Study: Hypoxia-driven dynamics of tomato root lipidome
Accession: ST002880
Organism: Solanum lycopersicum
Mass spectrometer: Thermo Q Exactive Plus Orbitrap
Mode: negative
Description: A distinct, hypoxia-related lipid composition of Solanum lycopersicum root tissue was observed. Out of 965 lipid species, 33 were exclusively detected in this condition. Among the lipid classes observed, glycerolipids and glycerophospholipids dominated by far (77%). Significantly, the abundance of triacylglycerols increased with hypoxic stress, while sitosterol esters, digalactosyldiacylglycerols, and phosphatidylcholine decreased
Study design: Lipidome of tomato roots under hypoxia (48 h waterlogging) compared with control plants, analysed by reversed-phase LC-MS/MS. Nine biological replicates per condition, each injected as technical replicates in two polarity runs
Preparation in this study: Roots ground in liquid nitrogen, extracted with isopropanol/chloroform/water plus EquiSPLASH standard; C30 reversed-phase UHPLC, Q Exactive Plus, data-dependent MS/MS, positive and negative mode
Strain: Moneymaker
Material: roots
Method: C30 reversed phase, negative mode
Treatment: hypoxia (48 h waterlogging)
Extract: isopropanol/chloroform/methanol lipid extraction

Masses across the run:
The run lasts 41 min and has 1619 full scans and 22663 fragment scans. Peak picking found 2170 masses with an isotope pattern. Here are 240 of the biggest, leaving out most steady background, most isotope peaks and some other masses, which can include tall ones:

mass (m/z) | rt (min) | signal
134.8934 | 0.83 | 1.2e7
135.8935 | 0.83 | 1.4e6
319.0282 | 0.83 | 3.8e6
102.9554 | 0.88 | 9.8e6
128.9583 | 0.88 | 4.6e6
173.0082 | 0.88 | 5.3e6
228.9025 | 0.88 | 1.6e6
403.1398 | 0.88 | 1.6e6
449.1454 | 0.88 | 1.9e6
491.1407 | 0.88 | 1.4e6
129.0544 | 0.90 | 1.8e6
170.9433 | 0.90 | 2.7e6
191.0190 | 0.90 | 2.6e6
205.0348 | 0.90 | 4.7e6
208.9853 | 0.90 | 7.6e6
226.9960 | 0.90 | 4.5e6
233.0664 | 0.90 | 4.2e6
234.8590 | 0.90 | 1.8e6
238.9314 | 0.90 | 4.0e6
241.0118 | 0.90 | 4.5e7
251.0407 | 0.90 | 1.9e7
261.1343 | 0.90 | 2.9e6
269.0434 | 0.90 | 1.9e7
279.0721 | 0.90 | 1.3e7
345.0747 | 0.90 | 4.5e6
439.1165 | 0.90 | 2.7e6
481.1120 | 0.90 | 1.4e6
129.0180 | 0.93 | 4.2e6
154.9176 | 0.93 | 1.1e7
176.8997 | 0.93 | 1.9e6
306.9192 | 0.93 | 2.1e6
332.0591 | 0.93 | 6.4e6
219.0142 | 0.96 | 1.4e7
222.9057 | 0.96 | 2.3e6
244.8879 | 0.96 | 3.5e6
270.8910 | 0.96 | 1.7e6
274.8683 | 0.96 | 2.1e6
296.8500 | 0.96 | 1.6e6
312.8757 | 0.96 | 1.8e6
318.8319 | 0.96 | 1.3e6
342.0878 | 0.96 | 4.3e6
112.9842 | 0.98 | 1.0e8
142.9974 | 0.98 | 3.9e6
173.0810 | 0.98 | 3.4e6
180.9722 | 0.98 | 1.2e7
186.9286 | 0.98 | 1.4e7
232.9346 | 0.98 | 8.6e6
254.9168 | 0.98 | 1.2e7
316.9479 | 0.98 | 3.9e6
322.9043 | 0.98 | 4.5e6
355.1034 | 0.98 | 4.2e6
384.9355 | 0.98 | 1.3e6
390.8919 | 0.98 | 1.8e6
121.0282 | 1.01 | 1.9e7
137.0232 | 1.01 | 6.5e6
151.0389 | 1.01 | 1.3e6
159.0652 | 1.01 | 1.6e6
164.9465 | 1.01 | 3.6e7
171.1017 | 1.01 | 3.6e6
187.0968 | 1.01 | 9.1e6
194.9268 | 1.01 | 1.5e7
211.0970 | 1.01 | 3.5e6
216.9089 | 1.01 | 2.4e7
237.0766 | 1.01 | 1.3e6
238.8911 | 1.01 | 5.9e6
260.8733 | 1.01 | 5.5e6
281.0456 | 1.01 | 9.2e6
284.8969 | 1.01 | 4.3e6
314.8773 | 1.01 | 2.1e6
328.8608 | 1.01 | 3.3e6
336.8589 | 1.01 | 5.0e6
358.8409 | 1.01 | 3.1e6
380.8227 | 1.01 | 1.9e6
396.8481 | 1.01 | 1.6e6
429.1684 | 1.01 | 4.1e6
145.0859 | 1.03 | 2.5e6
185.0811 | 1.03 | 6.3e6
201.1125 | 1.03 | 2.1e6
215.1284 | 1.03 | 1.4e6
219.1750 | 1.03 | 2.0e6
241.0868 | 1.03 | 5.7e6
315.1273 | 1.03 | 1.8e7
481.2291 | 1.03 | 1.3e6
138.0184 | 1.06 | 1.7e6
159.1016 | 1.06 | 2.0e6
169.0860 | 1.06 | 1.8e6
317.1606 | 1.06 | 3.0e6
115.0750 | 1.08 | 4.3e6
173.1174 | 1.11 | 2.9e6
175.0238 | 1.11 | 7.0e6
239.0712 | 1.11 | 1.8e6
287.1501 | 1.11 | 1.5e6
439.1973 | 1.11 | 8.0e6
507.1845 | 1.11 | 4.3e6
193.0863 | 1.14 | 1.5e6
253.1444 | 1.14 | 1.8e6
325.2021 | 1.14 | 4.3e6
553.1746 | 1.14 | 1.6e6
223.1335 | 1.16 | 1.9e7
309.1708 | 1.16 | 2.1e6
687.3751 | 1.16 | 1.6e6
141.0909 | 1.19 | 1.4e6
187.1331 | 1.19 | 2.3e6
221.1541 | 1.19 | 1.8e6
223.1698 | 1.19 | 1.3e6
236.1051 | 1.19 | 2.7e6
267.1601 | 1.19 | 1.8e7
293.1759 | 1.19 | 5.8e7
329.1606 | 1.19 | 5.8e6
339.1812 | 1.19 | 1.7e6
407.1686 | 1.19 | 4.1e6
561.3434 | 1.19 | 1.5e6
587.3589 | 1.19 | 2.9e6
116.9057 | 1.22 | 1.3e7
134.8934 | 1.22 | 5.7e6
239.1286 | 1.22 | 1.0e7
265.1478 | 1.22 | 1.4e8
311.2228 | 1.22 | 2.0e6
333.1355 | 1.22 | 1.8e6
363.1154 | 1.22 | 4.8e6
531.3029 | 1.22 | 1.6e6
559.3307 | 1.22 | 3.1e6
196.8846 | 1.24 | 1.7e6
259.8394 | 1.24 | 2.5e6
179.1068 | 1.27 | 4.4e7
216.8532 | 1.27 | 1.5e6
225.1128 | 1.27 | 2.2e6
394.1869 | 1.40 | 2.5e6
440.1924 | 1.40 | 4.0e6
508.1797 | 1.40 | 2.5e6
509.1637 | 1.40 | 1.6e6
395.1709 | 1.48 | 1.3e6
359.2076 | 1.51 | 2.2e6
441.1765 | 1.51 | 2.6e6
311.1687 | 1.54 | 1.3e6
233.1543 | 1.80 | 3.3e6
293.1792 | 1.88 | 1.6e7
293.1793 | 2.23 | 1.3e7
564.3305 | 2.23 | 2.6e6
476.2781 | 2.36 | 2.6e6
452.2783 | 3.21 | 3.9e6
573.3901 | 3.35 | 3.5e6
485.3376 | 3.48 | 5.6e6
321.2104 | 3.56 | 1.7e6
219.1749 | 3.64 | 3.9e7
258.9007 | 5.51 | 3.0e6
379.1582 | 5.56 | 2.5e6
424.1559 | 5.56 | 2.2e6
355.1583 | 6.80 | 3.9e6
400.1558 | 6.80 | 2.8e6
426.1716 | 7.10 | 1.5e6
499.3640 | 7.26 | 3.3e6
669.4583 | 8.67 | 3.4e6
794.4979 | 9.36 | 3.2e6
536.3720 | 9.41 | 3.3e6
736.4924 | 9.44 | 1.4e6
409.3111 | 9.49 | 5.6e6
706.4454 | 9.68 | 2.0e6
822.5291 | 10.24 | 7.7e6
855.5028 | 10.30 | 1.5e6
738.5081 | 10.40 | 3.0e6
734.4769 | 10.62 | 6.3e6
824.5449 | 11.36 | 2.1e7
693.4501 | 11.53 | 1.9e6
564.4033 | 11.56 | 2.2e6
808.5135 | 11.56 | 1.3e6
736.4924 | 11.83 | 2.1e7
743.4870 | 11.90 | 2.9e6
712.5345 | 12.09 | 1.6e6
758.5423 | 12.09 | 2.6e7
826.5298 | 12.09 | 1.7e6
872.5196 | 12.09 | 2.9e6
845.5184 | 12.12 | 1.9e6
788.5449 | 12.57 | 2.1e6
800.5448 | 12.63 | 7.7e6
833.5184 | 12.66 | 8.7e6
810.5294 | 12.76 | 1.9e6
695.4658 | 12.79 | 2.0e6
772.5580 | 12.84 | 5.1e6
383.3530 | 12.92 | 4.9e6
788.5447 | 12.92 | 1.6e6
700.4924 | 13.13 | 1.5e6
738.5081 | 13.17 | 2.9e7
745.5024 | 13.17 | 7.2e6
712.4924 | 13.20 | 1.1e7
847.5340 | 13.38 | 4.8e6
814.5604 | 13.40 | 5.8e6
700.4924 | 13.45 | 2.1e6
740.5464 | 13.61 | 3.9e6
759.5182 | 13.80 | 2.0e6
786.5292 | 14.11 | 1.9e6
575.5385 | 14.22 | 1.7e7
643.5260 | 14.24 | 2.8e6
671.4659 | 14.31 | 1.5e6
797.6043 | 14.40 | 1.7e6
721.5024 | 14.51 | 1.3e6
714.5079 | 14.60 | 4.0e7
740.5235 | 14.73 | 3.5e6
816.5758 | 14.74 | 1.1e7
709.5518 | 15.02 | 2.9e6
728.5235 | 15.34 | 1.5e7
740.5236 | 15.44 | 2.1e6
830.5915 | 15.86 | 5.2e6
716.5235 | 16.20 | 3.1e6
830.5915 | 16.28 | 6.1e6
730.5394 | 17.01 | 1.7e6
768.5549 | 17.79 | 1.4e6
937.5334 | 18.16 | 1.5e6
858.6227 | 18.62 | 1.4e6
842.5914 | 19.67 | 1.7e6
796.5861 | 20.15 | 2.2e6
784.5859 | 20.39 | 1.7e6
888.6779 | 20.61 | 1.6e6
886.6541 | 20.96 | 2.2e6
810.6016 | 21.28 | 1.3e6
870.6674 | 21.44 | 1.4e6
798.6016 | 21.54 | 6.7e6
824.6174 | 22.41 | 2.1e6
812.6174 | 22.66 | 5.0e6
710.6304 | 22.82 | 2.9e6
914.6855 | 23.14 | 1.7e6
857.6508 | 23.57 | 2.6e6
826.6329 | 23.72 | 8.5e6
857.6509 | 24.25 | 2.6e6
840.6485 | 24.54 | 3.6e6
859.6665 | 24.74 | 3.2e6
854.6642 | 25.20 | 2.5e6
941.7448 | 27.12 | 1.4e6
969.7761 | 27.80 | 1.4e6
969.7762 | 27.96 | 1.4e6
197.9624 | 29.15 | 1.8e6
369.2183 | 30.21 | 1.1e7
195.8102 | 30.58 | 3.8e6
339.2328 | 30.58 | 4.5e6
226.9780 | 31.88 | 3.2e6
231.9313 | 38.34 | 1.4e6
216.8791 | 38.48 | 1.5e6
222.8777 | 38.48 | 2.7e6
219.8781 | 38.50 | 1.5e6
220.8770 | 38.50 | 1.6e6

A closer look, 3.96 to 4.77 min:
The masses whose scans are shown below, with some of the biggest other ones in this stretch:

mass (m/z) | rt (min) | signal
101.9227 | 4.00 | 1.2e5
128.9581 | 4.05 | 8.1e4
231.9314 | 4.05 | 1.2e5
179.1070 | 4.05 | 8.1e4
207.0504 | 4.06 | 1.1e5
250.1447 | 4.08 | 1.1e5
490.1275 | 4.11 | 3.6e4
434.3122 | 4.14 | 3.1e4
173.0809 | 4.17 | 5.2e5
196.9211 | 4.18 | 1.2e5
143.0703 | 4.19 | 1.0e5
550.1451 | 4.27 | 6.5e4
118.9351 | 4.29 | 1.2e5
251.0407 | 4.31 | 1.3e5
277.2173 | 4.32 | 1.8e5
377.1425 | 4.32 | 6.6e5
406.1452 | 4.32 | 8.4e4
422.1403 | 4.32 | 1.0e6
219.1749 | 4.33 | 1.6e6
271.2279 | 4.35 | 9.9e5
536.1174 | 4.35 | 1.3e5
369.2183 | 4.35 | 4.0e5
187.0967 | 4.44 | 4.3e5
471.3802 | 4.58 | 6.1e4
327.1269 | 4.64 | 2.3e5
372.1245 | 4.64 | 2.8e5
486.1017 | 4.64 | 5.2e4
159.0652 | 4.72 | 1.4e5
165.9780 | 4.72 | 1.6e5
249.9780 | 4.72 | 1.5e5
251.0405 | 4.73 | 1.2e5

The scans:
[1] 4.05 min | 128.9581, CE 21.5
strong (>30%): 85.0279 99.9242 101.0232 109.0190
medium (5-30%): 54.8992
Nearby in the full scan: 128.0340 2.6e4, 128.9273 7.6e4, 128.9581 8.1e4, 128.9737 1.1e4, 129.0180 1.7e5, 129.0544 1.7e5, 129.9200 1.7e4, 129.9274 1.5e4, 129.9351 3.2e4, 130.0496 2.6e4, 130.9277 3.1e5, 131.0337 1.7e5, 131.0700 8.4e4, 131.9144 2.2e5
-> Reads as inorganic or metal-containing ion. This scan alone may not settle the call. Estimated probability 0.78. The spectrum may be mixed.

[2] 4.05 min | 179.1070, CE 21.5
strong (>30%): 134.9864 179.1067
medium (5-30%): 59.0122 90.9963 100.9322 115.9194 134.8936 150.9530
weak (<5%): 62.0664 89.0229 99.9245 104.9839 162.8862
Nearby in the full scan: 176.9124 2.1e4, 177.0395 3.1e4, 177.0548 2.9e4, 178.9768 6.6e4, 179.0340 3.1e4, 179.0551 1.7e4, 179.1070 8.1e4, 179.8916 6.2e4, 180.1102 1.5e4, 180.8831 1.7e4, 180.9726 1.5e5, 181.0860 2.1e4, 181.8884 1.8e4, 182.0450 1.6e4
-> Reads as inorganic or metal-containing ion. Estimated probability 0.80. The spectrum may be mixed.

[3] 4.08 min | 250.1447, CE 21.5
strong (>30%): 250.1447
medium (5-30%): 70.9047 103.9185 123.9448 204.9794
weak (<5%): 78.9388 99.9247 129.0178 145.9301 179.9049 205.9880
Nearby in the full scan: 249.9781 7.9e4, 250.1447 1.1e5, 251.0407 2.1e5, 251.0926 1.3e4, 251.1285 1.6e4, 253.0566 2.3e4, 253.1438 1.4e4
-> Reads as inorganic or metal-containing ion. This scan alone may not settle the call. Estimated probability 0.78.

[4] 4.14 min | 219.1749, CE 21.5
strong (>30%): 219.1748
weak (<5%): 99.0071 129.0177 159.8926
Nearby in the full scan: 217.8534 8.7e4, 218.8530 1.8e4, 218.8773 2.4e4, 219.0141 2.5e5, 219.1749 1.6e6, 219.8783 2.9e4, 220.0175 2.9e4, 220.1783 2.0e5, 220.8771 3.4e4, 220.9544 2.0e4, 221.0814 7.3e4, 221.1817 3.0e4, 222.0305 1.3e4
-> Best ion formula, uncertain: C15H23O-. This scan alone may not settle the call.

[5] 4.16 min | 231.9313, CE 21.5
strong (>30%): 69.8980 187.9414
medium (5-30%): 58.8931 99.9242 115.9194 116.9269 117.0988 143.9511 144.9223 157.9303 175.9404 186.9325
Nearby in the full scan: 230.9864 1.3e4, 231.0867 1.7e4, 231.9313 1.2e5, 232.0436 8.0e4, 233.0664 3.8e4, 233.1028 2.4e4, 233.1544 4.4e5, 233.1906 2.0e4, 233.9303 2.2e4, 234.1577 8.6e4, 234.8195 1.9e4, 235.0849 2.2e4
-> Reads as inorganic or metal-containing ion. Estimated probability 0.80.

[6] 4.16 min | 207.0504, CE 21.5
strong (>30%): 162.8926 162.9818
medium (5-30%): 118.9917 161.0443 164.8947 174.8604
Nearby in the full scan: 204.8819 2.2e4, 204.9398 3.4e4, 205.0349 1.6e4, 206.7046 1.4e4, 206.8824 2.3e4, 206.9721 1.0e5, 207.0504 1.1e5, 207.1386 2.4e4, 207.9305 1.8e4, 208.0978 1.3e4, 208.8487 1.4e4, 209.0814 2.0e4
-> Reads as inorganic or metal-containing ion. Estimated probability 0.80. The spectrum may be mixed.

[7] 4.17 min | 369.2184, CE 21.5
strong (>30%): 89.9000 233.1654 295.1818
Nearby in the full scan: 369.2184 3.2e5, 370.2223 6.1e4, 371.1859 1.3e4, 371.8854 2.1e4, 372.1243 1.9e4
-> Best ion formula, uncertain: C22H29N2O3-. This scan alone may not settle the call. Estimated probability 0.83.
Peak formulas, by exact mass:
- 233.1654: C14H21N2O- (loss of C8H8O2)
- 295.1818: C19H23N2O- (loss of C3H6O2)

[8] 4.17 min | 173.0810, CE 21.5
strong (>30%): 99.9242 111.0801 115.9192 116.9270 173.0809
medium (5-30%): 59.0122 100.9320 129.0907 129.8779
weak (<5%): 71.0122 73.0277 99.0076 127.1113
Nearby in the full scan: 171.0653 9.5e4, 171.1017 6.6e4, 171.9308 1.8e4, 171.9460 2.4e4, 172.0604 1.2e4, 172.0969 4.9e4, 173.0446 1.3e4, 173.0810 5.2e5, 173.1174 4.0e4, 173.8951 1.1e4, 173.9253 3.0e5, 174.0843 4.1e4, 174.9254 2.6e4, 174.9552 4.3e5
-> Reads as inorganic or metal-containing ion. This scan alone may not settle the call. Estimated probability 0.78.

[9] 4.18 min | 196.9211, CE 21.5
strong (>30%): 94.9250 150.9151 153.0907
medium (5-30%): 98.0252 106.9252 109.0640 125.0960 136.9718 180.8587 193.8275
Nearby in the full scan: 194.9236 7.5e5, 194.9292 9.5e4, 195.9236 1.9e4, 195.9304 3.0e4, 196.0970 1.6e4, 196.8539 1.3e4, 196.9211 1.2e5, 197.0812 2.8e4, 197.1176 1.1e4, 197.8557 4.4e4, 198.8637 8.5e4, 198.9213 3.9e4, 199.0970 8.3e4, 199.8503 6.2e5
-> Reads as inorganic or metal-containing ion. Estimated probability 0.80.

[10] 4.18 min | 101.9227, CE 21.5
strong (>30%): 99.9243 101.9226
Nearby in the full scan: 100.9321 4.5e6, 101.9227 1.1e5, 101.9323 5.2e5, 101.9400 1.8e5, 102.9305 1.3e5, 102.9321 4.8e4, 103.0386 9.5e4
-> Reads as inorganic or metal-containing ion. Estimated probability 0.65. The spectrum may be mixed.

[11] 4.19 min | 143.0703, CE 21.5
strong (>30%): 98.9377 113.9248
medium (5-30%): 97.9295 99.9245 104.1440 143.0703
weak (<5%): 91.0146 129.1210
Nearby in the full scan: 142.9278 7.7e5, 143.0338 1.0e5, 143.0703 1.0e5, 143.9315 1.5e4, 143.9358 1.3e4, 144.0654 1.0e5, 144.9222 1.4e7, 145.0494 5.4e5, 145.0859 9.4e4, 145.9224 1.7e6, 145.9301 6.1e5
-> Reads as inorganic or metal-containing ion. Estimated probability 0.80. The spectrum may be mixed.

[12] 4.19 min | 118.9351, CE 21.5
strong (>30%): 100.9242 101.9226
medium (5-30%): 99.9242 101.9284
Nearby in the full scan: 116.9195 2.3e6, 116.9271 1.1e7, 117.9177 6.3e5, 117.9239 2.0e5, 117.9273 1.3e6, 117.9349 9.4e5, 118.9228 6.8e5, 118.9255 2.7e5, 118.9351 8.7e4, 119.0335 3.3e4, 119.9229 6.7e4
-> Reads as inorganic or metal-containing ion. This scan alone may not settle the call. Estimated probability 0.78. The spectrum may be mixed.

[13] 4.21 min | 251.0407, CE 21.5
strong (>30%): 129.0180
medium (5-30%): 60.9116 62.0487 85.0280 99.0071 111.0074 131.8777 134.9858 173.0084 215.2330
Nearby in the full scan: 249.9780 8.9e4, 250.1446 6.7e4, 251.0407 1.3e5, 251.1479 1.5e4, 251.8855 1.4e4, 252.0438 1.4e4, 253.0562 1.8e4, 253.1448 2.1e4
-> Composition C8H11O9-; not identified further.

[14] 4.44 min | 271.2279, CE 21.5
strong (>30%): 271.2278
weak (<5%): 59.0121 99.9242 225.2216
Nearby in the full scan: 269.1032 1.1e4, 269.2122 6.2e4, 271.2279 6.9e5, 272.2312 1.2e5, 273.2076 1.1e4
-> Composition C16H31O3-; not identified further. Estimated probability 0.99. Class: Fatty Acyls.
Peak formulas, by exact mass:
- 225.2216: C15H29O- (loss of CH2O2)
- 271.2278: C16H31O3- precursor

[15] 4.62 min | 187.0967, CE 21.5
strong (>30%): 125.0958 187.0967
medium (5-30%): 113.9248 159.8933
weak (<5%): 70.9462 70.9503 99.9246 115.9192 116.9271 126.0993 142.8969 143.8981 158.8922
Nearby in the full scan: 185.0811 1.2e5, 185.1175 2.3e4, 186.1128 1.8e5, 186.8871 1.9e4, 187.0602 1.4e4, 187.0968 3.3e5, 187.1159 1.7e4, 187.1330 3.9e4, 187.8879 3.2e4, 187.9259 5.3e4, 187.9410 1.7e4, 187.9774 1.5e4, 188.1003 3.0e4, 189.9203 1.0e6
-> Reads as inorganic or metal-containing ion. This scan alone may not settle the call. Estimated probability 0.78.

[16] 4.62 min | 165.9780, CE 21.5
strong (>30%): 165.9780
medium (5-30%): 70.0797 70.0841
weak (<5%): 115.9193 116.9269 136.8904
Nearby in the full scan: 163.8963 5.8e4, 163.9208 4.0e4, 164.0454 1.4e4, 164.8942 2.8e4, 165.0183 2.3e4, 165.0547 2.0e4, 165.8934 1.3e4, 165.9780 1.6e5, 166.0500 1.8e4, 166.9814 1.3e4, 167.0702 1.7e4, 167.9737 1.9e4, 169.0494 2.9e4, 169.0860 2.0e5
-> Reads as inorganic or metal-containing ion. This scan alone may not settle the call. Estimated probability 0.78.

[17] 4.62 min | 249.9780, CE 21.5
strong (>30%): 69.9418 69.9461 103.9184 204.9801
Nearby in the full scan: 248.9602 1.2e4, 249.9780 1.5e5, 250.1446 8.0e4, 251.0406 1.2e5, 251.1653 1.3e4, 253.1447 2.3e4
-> Reads as inorganic or metal-containing ion. Estimated probability 0.80.

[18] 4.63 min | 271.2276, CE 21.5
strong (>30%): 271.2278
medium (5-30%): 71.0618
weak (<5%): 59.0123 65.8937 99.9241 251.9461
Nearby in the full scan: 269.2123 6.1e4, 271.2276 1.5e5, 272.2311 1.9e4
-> Best ion formula, uncertain: C16H31O3-. This scan alone may not settle the call.

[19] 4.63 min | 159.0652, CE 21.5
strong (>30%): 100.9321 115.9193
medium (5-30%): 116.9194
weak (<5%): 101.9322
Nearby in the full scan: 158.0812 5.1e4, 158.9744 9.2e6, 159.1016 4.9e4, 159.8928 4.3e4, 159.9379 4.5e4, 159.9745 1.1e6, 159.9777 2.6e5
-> Reads as inorganic or metal-containing ion. Estimated probability 0.80. The spectrum may be mixed.

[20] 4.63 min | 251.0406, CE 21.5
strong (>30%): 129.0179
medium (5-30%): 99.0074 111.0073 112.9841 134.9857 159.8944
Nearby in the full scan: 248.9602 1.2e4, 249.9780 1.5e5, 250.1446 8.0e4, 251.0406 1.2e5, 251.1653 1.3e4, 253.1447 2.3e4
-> Best ion formula, uncertain: C8H11O9-. This scan alone may not settle the call.

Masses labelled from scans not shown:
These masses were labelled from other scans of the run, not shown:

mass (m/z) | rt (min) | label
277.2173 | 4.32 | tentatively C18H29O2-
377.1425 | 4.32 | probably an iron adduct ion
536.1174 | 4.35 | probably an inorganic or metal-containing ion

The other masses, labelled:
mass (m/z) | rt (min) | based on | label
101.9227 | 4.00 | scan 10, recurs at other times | probably an inorganic or metal-containing ion (perhaps background, or a peak's tail)
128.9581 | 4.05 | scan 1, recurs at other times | probably an inorganic or metal-containing ion (perhaps background, or a peak's tail)
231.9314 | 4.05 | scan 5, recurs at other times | probably an inorganic or metal-containing ion (perhaps background, or a peak's tail)
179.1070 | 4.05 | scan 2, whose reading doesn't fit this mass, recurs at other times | unassigned (perhaps background, or a peak's tail)
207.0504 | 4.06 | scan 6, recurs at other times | probably an inorganic or metal-containing ion (perhaps background, or a peak's tail)
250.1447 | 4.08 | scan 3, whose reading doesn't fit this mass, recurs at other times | unassigned (perhaps background, or a peak's tail)
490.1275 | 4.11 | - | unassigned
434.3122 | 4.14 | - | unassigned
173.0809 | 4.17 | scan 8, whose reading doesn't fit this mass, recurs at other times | unassigned (perhaps background, or a peak's tail)
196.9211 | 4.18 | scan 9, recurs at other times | probably an inorganic or metal-containing ion (perhaps background, or a peak's tail)
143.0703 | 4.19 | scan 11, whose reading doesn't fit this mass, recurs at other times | unassigned (perhaps background, or a peak's tail)
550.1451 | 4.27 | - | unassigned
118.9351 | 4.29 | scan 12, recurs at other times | probably an inorganic or metal-containing ion (perhaps background, or a peak's tail)
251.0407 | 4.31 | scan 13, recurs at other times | probably C8H11O9- (perhaps background, or a peak's tail)
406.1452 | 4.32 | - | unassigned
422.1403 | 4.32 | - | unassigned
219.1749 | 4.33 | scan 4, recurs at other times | tentatively C15H23O- (perhaps background, or a peak's tail)
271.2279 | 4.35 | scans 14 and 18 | C16H31O3-
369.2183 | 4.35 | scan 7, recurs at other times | tentatively C22H29N2O3- (perhaps background, or a peak's tail)
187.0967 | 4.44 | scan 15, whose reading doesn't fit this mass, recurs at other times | unassigned (perhaps background, or a peak's tail)
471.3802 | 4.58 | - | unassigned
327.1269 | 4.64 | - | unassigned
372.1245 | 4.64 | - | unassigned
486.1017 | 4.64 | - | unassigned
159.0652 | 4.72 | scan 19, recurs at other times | probably an inorganic or metal-containing ion (perhaps background, or a peak's tail)
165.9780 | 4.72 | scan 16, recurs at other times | probably an inorganic or metal-containing ion (perhaps background, or a peak's tail)
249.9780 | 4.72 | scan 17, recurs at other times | probably an inorganic or metal-containing ion (perhaps background, or a peak's tail)
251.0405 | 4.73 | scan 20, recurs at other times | tentatively C8H11O9- (perhaps background, or a peak's tail)